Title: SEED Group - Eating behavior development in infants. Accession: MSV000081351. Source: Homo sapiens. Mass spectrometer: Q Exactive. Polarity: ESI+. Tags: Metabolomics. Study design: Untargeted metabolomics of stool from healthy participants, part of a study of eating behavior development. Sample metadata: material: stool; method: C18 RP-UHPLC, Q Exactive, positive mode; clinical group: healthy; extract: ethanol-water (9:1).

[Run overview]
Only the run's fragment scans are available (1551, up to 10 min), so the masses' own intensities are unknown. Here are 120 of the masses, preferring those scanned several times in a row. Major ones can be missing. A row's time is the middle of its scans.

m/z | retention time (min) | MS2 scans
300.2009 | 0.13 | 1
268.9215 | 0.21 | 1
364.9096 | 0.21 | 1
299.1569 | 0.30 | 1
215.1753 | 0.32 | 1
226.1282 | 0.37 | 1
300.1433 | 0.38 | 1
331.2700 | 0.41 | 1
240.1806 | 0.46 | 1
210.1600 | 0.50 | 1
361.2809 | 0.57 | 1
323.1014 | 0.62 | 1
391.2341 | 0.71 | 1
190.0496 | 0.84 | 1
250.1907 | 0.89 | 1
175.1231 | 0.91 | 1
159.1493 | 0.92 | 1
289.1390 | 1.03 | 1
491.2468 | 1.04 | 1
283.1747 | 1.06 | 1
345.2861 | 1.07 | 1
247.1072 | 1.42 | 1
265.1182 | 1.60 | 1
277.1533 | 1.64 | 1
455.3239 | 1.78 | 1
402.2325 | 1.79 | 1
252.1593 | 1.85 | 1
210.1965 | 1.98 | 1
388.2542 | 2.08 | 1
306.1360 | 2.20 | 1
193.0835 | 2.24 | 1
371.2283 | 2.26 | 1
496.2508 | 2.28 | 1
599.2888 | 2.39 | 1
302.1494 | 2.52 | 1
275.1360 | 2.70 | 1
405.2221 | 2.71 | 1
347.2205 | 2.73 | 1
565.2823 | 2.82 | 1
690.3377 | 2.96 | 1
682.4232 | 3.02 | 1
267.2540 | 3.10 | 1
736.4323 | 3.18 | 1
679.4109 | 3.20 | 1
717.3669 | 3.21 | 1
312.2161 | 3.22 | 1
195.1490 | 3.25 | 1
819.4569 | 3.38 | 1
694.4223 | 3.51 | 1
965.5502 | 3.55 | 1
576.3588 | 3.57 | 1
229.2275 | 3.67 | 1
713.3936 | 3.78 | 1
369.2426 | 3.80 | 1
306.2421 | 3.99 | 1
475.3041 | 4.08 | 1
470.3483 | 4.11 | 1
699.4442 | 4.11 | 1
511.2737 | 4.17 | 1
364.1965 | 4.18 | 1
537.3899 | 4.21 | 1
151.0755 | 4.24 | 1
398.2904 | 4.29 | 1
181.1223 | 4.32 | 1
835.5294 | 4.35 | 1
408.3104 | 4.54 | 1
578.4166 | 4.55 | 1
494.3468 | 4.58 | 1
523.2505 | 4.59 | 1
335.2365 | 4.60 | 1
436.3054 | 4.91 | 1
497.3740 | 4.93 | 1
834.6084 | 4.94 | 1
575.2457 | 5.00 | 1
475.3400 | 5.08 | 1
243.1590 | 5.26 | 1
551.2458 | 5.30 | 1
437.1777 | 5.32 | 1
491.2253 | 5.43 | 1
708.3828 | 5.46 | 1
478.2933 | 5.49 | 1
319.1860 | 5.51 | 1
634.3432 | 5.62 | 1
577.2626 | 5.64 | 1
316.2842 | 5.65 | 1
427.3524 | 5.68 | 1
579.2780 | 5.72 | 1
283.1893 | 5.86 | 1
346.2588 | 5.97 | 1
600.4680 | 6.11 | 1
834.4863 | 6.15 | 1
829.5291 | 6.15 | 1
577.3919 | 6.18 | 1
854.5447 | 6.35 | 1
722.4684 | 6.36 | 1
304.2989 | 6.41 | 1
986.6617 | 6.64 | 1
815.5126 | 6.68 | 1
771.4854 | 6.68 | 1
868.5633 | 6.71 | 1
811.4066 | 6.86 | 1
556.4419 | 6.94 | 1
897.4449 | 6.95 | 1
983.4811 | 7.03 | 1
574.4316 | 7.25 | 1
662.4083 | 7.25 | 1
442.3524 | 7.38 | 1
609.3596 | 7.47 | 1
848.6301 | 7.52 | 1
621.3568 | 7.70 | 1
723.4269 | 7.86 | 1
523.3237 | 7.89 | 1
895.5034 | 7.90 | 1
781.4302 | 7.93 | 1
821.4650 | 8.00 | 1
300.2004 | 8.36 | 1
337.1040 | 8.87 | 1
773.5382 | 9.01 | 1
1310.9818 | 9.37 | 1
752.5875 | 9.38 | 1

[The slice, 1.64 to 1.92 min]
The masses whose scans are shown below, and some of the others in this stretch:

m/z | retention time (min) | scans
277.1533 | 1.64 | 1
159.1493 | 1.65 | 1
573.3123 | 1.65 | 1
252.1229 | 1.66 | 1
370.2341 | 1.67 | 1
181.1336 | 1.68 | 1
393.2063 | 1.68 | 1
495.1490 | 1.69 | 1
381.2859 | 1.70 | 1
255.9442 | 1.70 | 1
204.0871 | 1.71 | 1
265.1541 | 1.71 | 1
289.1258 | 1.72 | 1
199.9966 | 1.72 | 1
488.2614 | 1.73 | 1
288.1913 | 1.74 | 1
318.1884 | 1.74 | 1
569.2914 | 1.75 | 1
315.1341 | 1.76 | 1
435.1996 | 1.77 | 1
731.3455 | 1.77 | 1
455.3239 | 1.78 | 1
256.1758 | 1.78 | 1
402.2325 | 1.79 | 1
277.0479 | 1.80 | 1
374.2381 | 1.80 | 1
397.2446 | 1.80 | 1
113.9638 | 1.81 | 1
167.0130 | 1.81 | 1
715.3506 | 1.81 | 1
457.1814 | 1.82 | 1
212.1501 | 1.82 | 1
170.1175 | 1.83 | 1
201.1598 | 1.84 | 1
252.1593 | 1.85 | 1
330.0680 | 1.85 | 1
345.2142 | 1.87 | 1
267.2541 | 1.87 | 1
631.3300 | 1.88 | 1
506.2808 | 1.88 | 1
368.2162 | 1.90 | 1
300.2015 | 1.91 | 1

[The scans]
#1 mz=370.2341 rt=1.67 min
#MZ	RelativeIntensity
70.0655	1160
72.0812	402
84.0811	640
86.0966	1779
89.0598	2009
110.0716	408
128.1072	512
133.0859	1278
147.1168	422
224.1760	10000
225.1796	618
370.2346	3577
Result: Mass differences fit C6H10O4 to 224.1760. By mass alone: 128.1072 C7H14NO+, 89.0598 C4H9O2+, 86.0966 C5H12N+, 84.0811 C5H10N+, 70.0655 C4H8N+. Formula candidates: C18H32N3O5+ 0.28. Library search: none.

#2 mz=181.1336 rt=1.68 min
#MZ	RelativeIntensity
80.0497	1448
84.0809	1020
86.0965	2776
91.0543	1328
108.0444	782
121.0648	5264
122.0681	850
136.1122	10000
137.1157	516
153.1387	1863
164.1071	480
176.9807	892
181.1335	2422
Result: Ion formula C10H17N2O+; adduct and structure open.
Structure candidates for C10H16N2O [M+H]+, most likely first:
14% NCCCCCn1cccc1C=O (in silico)
86% not listed
Peak assignments:
181.1335 precursor
164.1071 C10H14NO+ loss of NH3
153.1387 C9H17N2+ loss of CO
136.1122 C9H14N+ loss of CH3NO
121.0648 C8H9O+ loss of C2H8N2
108.0444 C6H6NO+ loss of C4H11N
91.0543 C7H7+ loss of C3H10N2O
86.0965 C5H12N+ loss of C5H5NO
84.0809 C5H10N+ loss of C5H7NO
80.0497 C5H6N+

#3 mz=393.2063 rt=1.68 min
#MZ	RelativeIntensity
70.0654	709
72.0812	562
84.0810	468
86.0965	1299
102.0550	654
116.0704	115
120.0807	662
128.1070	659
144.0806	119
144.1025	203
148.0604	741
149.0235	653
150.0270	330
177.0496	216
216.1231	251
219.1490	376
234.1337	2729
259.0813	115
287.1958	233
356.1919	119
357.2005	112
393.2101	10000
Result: By mass alone: 144.1025 C7H14NO2+, 128.1070 C7H14NO+, 120.0807 C8H10N+, 102.0550 C4H8NO2+, 86.0965 C5H12N+, 84.0810 C5H10N+, 72.0812 C4H10N+, 70.0654 C4H8N+. No confident formula. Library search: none.

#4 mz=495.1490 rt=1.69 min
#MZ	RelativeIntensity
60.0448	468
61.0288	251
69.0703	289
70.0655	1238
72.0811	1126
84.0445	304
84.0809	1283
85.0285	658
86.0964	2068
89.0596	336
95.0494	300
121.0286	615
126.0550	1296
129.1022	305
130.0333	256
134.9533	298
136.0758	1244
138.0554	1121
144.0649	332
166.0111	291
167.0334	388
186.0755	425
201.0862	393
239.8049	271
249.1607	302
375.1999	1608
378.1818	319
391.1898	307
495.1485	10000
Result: By mass alone: 144.0649 C6H10NO3+, 138.0554 C7H8NO2+, 136.0758 C8H10NO+, 129.1022 C6H13N2O+, 126.0550 C6H8NO2+, 95.0494 C6H7O+, 89.0596 C4H9O2+, 86.0964 C5H12N+, 85.0285 C4H5O2+, 84.0809 C5H10N+, 84.0445 C4H6NO+, 72.0811 C4H10N+, 70.0655 C4H8N+, 69.0703 C5H9+, 61.0288 C2H5O2+, 60.0448 C2H6NO+. No confident formula. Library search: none.

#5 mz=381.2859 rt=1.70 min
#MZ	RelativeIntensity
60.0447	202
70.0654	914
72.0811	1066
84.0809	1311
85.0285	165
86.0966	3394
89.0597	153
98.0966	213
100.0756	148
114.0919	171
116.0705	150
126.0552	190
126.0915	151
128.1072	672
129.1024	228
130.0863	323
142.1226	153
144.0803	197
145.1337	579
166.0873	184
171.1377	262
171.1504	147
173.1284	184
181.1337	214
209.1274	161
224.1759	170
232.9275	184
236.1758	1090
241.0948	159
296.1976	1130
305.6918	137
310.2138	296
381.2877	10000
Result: Tentative composition C20H37N4O3+.
Peak assignments:
381.2877 precursor
310.2138 C16H28N3O3+ loss of C4H9N
296.1976 C15H26N3O3+ loss of C5H11N
236.1758 C13H22N3O+
224.1759 C12H22N3O+
181.1337 C10H17N2O+
173.1284 C8H17N2O2+
171.1377 C10H19O2+
145.1337 C7H17N2O+
144.0803 C10H10N+
142.1226 C8H16NO+
130.0863 C6H12NO2+
129.1024 C6H13N2O+
128.1072 C7H14NO+
126.0915 C7H12NO+
126.0552 C6H8NO2+
116.0705 C5H10NO2+
114.0919 C6H12NO+
100.0756 C5H10NO+
98.0966 C6H12N+
86.0966 C5H12N+
85.0285 C4H5O2+
84.0809 C5H10N+
72.0811 C4H10N+
70.0654 C4H8N+
60.0447 C2H6NO+

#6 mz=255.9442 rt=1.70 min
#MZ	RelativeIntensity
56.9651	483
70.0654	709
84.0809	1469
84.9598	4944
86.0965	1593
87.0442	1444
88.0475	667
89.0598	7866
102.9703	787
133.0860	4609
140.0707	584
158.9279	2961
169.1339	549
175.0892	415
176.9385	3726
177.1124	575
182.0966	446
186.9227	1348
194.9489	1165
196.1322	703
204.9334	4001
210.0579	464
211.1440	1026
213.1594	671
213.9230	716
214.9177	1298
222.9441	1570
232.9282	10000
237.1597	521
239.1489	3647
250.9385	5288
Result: Reads as inorganic or metal-containing ion.

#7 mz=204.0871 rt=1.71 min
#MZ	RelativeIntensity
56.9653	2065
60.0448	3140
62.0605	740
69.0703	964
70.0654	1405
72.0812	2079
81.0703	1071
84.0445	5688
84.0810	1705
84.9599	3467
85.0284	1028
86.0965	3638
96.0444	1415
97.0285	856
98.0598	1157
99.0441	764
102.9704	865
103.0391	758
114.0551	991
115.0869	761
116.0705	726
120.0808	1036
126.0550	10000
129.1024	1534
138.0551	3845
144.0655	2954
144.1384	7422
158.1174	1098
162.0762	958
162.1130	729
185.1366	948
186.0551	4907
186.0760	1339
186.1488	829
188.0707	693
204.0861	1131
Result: Ion formula C8H14NO5+; adduct and structure open.
Structure candidates, most likely first:
7% N-acetylglucosamine, CC(=O)NC1C(O)OC(CO)C(O)C1O as [M+H-H2O]+
7% N-Acetyl-D-Mannosamine, CC(=O)NC(C=O)C(O)C(O)C(O)CO as [M+H-H2O]+
5% CC1=NC2C(O1)OC(CO)C(O)C2O as [M+H]+
81% not listed
Peak assignments:
204.0861 precursor
186.0760 C8H12NO4+ loss of H2O
162.0762 C6H12NO4+ loss of C2H2O
144.0655 C6H10NO3+ loss of C2H4O2
138.0551 C7H8NO2+
126.0550 C6H8NO2+ loss of C2H6O3
116.0705 C5H10NO2+ loss of C3H4O3
114.0551 C5H8NO2+ loss of C3H6O3
103.0391 C4H7O3+
99.0441 C5H7O2+
98.0598 C5H8NO+
97.0285 C5H5O2+
96.0444 C5H6NO+
86.0965 C5H12N+
85.0284 C4H5O2+
84.0810 C5H10N+
84.0445 C4H6NO+
81.0703 C6H9+
72.0812 C4H10N+
70.0654 C4H8N+
69.0703 C5H9+
62.0605 C2H8NO+
60.0448 C2H6NO+

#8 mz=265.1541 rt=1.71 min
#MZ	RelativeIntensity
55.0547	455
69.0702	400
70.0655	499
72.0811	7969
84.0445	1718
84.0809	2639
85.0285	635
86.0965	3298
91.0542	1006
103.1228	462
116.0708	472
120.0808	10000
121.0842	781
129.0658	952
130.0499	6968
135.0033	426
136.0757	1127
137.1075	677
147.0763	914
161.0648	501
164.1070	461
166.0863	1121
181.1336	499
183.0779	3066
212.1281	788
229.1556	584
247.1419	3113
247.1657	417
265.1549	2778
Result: Ion formula C14H21N2O3+; adduct and structure open. Likely class: Carboxylic acids and derivatives.
Peak assignments:
265.1549 precursor
212.1281 C11H18NO3+ loss of C3H3N
181.1336 C10H17N2O+ loss of C4H4O2
166.0863 C9H12NO2+ loss of C5H9NO
164.1070 C10H14NO+
147.0763 C5H11N2O3+
137.1075 C8H13N2+
136.0757 C8H10NO+
130.0499 C5H8NO3+
129.0658 C5H9N2O2+
120.0808 C8H10N+
116.0708 C5H10NO2+
103.1228 C5H15N2+
91.0542 C7H7+
86.0965 C5H12N+
85.0285 C4H5O2+
84.0809 C5H10N+
84.0445 C4H6NO+
72.0811 C4H10N+
70.0655 C4H8N+
69.0702 C5H9+
55.0547 C4H7+

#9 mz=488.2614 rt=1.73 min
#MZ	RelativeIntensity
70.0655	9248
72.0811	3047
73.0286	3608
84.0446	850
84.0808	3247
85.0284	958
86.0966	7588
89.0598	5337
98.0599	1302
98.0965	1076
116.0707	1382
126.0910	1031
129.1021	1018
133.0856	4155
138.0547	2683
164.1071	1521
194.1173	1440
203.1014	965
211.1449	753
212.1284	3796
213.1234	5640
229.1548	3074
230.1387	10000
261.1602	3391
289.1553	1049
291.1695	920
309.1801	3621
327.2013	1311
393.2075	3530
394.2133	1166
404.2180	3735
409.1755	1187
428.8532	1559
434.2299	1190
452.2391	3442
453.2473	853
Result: Ion C22H38N3O9+, likely [M+H]+ of C22H37N3O9; structure open.
Structure candidates for C22H37N3O9 [M+H]+, most likely first:
12% CC(C)CC(NCC(=O)C(O)C(O)C(O)CO)C(=O)N1CCCC1C(=O)N1CCCC1C(=O)O (in silico)
4% CCC(C)C(NCC(=O)C(O)C(O)C(O)CO)C(=O)N1CCCC1C(=O)N1CCCC1C(=O)O (in silico)
84% not listed
Peak assignments:
452.2391 C22H34N3O7+ loss of 2 H2O
434.2299 C22H32N3O6+ loss of 3 H2O
404.2180 C21H30N3O5+
327.2013 C14H31O8+
309.1801 C16H25N2O4+
291.1695 C16H23N2O3+
261.1602 C15H21N2O2+
230.1387 C11H20NO4+
229.1548 C11H21N2O3+
213.1234 C10H17N2O3+
212.1284 C11H18NO3+
211.1449 C11H19N2O2+
194.1173 C11H16NO2+
164.1071 C10H14NO+
138.0547 C7H8NO2+
129.1021 C6H13N2O+
126.0910 C7H12NO+
116.0707 C5H10NO2+
98.0965 C6H12N+
98.0599 C5H8NO+
89.0598 C4H9O2+
86.0966 C5H12N+
85.0284 C4H5O2+
84.0808 C5H10N+
84.0446 C4H6NO+
73.0286 C3H5O2+
72.0811 C4H10N+
70.0655 C4H8N+

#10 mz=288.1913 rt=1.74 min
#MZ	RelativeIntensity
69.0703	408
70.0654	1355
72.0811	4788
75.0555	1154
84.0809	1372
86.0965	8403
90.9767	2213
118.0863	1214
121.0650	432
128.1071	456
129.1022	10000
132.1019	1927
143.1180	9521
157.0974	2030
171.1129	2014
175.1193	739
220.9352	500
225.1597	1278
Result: Ion C13H26N3O4+, likely [M+H]+ of C13H25N3O4; structure open.
Structure candidates for C13H25N3O4 [M+H]+, most likely first:
7% Gly-Ile-Val, CCC(C)C(NC(=O)CN)C(=O)NC(C(=O)O)C(C)C
6% Gly-Val-Ile, CCC(C)C(NC(=O)C(NC(=O)CN)C(C)C)C(=O)O
87% not listed
Peak assignments:
225.1597 C12H21N2O2+ loss of CH5NO2
171.1129 C8H15N2O2+
157.0974 C7H13N2O2+
143.1180 C7H15N2O+
132.1019 C6H14NO2+
129.1022 C6H13N2O+
128.1071 C7H14NO+
121.0650 C8H9O+
118.0863 C5H12NO2+
86.0965 C5H12N+
84.0809 C5H10N+
75.0555 C2H7N2O+
72.0811 C4H10N+
70.0654 C4H8N+
69.0703 C5H9+

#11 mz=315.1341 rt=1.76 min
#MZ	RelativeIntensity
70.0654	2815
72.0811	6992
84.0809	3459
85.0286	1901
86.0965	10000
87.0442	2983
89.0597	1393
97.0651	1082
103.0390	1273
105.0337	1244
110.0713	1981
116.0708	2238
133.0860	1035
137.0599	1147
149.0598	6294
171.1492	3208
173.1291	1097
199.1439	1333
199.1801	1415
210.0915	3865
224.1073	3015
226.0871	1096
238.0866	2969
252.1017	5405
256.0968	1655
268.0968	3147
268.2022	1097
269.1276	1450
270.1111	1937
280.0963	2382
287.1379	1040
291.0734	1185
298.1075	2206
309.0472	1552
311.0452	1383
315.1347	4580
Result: Ion formula C17H19N2O4+; adduct and structure open.
Peak assignments:
315.1347 precursor
298.1075 C17H16NO4+ loss of NH3
287.1379 C16H19N2O3+ loss of CO
280.0963 C17H14NO3+ loss of H2O + NH3
269.1276 C16H17N2O2+ loss of CH2O2
268.0968 C16H14NO3+ loss of CH5NO
256.0968 C15H14NO3+ loss of C2H5NO
252.1017 C16H14NO2+ loss of CH5NO2
238.0866 C15H12NO2+ loss of C2H7NO2
226.0871 C14H12NO2+ loss of C3H7NO2
224.1073 C15H14NO+ loss of C2H5NO3
210.0915 C14H12NO+
149.0598 C9H9O2+
137.0599 C8H9O2+
116.0708 C5H10NO2+
105.0337 C7H5O+
103.0390 C4H7O3+
97.0651 C6H9O+
87.0442 C4H7O2+
86.0965 C5H12N+
85.0286 C4H5O2+
84.0809 C5H10N+
72.0811 C4H10N+
70.0654 C4H8N+

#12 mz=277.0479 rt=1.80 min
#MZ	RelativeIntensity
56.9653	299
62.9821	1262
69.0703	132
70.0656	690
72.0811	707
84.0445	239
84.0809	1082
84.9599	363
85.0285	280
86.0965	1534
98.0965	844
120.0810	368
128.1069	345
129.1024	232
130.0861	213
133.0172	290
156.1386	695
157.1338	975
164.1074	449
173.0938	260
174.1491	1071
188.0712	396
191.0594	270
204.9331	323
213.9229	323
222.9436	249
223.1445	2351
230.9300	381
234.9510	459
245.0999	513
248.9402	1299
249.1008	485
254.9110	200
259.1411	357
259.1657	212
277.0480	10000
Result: By mass alone: 120.0810 C8H10N+, 98.0965 C6H12N+, 86.0965 C5H12N+, 85.0285 C4H5O2+, 84.0809 C5H10N+, 84.0445 C4H6NO+, 72.0811 C4H10N+, 70.0656 C4H8N+, 69.0703 C5H9+. No confident formula. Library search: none.

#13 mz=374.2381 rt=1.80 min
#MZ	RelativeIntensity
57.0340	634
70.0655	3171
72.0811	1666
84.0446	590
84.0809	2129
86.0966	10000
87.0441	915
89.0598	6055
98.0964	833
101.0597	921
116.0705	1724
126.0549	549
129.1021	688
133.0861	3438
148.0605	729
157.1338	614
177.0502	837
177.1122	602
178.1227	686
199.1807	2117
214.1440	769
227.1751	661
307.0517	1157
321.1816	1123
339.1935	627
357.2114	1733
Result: Ion formula C15H36NO9+; adduct and structure open.
Peak assignments:
357.2114 C15H33O9+ loss of NH3
178.1227 C11H16NO+
177.1122 C8H17O4+
101.0597 C5H9O2+
89.0598 C4H9O2+
87.0441 C4H7O2+
57.0340 C3H5O+

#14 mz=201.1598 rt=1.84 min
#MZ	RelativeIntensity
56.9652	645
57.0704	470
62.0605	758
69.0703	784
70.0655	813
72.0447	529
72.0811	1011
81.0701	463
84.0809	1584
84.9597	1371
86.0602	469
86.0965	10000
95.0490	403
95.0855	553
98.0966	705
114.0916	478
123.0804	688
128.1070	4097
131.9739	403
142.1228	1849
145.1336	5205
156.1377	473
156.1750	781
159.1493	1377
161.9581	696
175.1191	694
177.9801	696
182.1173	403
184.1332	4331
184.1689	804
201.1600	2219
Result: Ion formula C10H21N2O2+; adduct and structure open. Likely class: Carboxylic acids and derivatives.
Peak assignments:
201.1600 precursor
184.1332 C10H18NO2+ loss of NH3
159.1493 C8H19N2O+ loss of C2H2O
156.1377 C9H18NO+ loss of CH3NO
145.1336 C7H17N2O+ loss of C3H4O
142.1228 C8H16NO+ loss of C2H5NO
128.1070 C7H14NO+ loss of C3H7NO
123.0804 C8H11O+
114.0916 C6H12NO+ loss of C4H9NO
98.0966 C6H12N+
95.0855 C7H11+
95.0490 C6H7O+
86.0965 C5H12N+
86.0602 C4H8NO+
84.0809 C5H10N+
81.0701 C6H9+
72.0811 C4H10N+
72.0447 C3H6NO+
70.0655 C4H8N+
69.0703 C5H9+
62.0605 C2H8NO+
57.0704 C4H9+

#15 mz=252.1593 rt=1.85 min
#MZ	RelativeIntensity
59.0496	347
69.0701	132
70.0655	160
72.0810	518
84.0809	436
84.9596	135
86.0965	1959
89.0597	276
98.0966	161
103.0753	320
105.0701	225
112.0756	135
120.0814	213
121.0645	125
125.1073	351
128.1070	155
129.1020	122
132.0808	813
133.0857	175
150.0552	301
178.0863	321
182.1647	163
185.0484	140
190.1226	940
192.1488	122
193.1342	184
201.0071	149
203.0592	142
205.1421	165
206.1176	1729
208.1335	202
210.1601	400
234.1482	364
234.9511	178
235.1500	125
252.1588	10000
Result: Ion C14H22NO3+, likely [M+H]+ of C14H21NO3; structure open.
Peak assignments:
252.1588 precursor
234.1482 C14H20NO2+ loss of H2O
208.1335 C12H18NO2+ loss of C2H4O
206.1176 C12H16NO2+ loss of C2H6O
190.1226 C12H16NO+ loss of C2H6O2
178.0863 C10H12NO2+ loss of C4H10O
150.0552 C8H8NO2+
132.0808 C9H10N+
128.1070 C7H14NO+
121.0645 C8H9O+
120.0814 C8H10N+
112.0756 C6H10NO+
105.0701 C8H9+
103.0753 C5H11O2+
98.0966 C6H12N+
86.0965 C5H12N+
84.0809 C5H10N+
72.0810 C4H10N+
70.0655 C4H8N+
69.0701 C5H9+
59.0496 C3H7O+

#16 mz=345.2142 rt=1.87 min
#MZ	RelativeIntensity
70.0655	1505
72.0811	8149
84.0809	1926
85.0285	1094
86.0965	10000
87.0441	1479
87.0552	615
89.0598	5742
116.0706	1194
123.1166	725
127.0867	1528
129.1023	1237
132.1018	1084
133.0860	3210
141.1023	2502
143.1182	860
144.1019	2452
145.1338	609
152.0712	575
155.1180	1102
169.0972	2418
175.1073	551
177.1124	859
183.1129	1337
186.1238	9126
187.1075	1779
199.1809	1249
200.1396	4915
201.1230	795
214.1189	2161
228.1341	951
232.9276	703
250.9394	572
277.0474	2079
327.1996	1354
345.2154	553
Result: Ion C15H29N4O5+, likely [M+H]+ of C15H28N4O5; structure open.
Peak assignments:
345.2154 precursor
228.1341 C10H18N3O3+
214.1189 C9H16N3O3+
201.1230 C9H17N2O3+
200.1396 C9H18N3O2+
199.1809 C11H23N2O+
187.1075 C8H15N2O3+
186.1238 C8H16N3O2+
183.1129 C9H15N2O2+
177.1124 C8H17O4+
175.1073 C7H15N2O3+
169.0972 C8H13N2O2+
155.1180 C8H15N2O+
152.0712 C8H10NO2+
145.1338 C7H17N2O+
144.1019 C7H14NO2+
143.1182 C7H15N2O+
141.1023 C7H13N2O+
132.1018 C6H14NO2+
129.1023 C6H13N2O+
127.0867 C6H11N2O+
123.1166 C9H15+
116.0706 C5H10NO2+
89.0598 C4H9O2+
87.0552 C3H7N2O+
87.0441 C4H7O2+
86.0965 C5H12N+
85.0285 C4H5O2+
84.0809 C5H10N+
72.0811 C4H10N+
70.0655 C4H8N+

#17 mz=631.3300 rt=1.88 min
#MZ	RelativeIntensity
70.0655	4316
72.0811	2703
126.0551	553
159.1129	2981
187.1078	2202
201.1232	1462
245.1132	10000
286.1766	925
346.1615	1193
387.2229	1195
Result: Ion C27H47N6O11+, likely [M+H]+ of C27H46N6O11; structure open.
Peak assignments:
346.1615 C14H24N3O7+
286.1766 C13H24N3O4+
245.1132 C10H17N2O5+
201.1232 C9H17N2O3+
187.1078 C8H15N2O3+
159.1129 C7H15N2O2+
126.0551 C6H8NO2+
72.0811 C4H10N+
70.0655 C4H8N+

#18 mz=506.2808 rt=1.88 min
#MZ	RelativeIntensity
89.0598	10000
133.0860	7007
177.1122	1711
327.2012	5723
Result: Ion C20H44NO13+, likely [M+NH4]+ of C20H40O13; structure open.
Structure candidates for C20H40O13 [M+NH4]+, most likely first:
20% OCCOCCOCCOCCOCCOCCOCCOC1OC(CO)C(O)C(O)C1O (in silico)
80% not listed
Peak assignments:
327.2012 C14H31O8+
177.1122 C8H17O4+
89.0598 C4H9O2+

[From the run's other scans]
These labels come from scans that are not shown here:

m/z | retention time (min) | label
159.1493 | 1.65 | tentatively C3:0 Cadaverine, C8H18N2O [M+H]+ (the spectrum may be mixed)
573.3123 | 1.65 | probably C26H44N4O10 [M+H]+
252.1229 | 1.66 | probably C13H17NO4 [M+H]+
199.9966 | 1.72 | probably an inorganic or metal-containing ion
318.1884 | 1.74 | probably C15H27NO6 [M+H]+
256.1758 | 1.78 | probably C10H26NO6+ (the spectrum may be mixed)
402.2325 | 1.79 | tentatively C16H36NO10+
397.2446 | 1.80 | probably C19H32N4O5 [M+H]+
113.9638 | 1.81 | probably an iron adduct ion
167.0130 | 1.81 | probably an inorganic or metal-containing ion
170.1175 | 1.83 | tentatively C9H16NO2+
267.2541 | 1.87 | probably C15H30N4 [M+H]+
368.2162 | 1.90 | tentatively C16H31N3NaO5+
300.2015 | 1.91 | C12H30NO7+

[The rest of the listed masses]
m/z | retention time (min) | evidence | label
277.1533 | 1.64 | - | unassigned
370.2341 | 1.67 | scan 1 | unassigned
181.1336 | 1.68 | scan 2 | C10H17N2O+
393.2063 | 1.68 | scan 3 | unassigned
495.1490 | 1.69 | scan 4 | unassigned
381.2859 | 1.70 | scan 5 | tentatively C20H37N4O3+
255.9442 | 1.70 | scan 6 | probably an inorganic or metal-containing ion
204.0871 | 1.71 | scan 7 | C8H14NO5+
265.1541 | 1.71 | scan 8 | C14H21N2O3+
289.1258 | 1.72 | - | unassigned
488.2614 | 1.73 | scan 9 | probably C22H37N3O9 [M+H]+
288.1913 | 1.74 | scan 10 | probably C13H25N3O4 [M+H]+
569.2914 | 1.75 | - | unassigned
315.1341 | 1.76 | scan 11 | C17H19N2O4+
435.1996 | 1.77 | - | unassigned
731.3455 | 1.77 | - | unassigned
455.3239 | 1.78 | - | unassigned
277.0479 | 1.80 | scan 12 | unassigned
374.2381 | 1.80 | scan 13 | C15H36NO9+
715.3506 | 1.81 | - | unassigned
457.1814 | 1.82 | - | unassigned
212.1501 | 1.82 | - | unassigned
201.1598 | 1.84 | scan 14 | C10H21N2O2+
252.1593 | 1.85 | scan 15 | probably C14H21NO3 [M+H]+
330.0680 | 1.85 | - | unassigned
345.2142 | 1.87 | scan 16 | probably C15H28N4O5 [M+H]+
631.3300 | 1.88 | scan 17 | probably C27H46N6O11 [M+H]+
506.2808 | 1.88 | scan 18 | probably C20H40O13 [M+NH4]+, in a PEG-type series, so probably a contaminant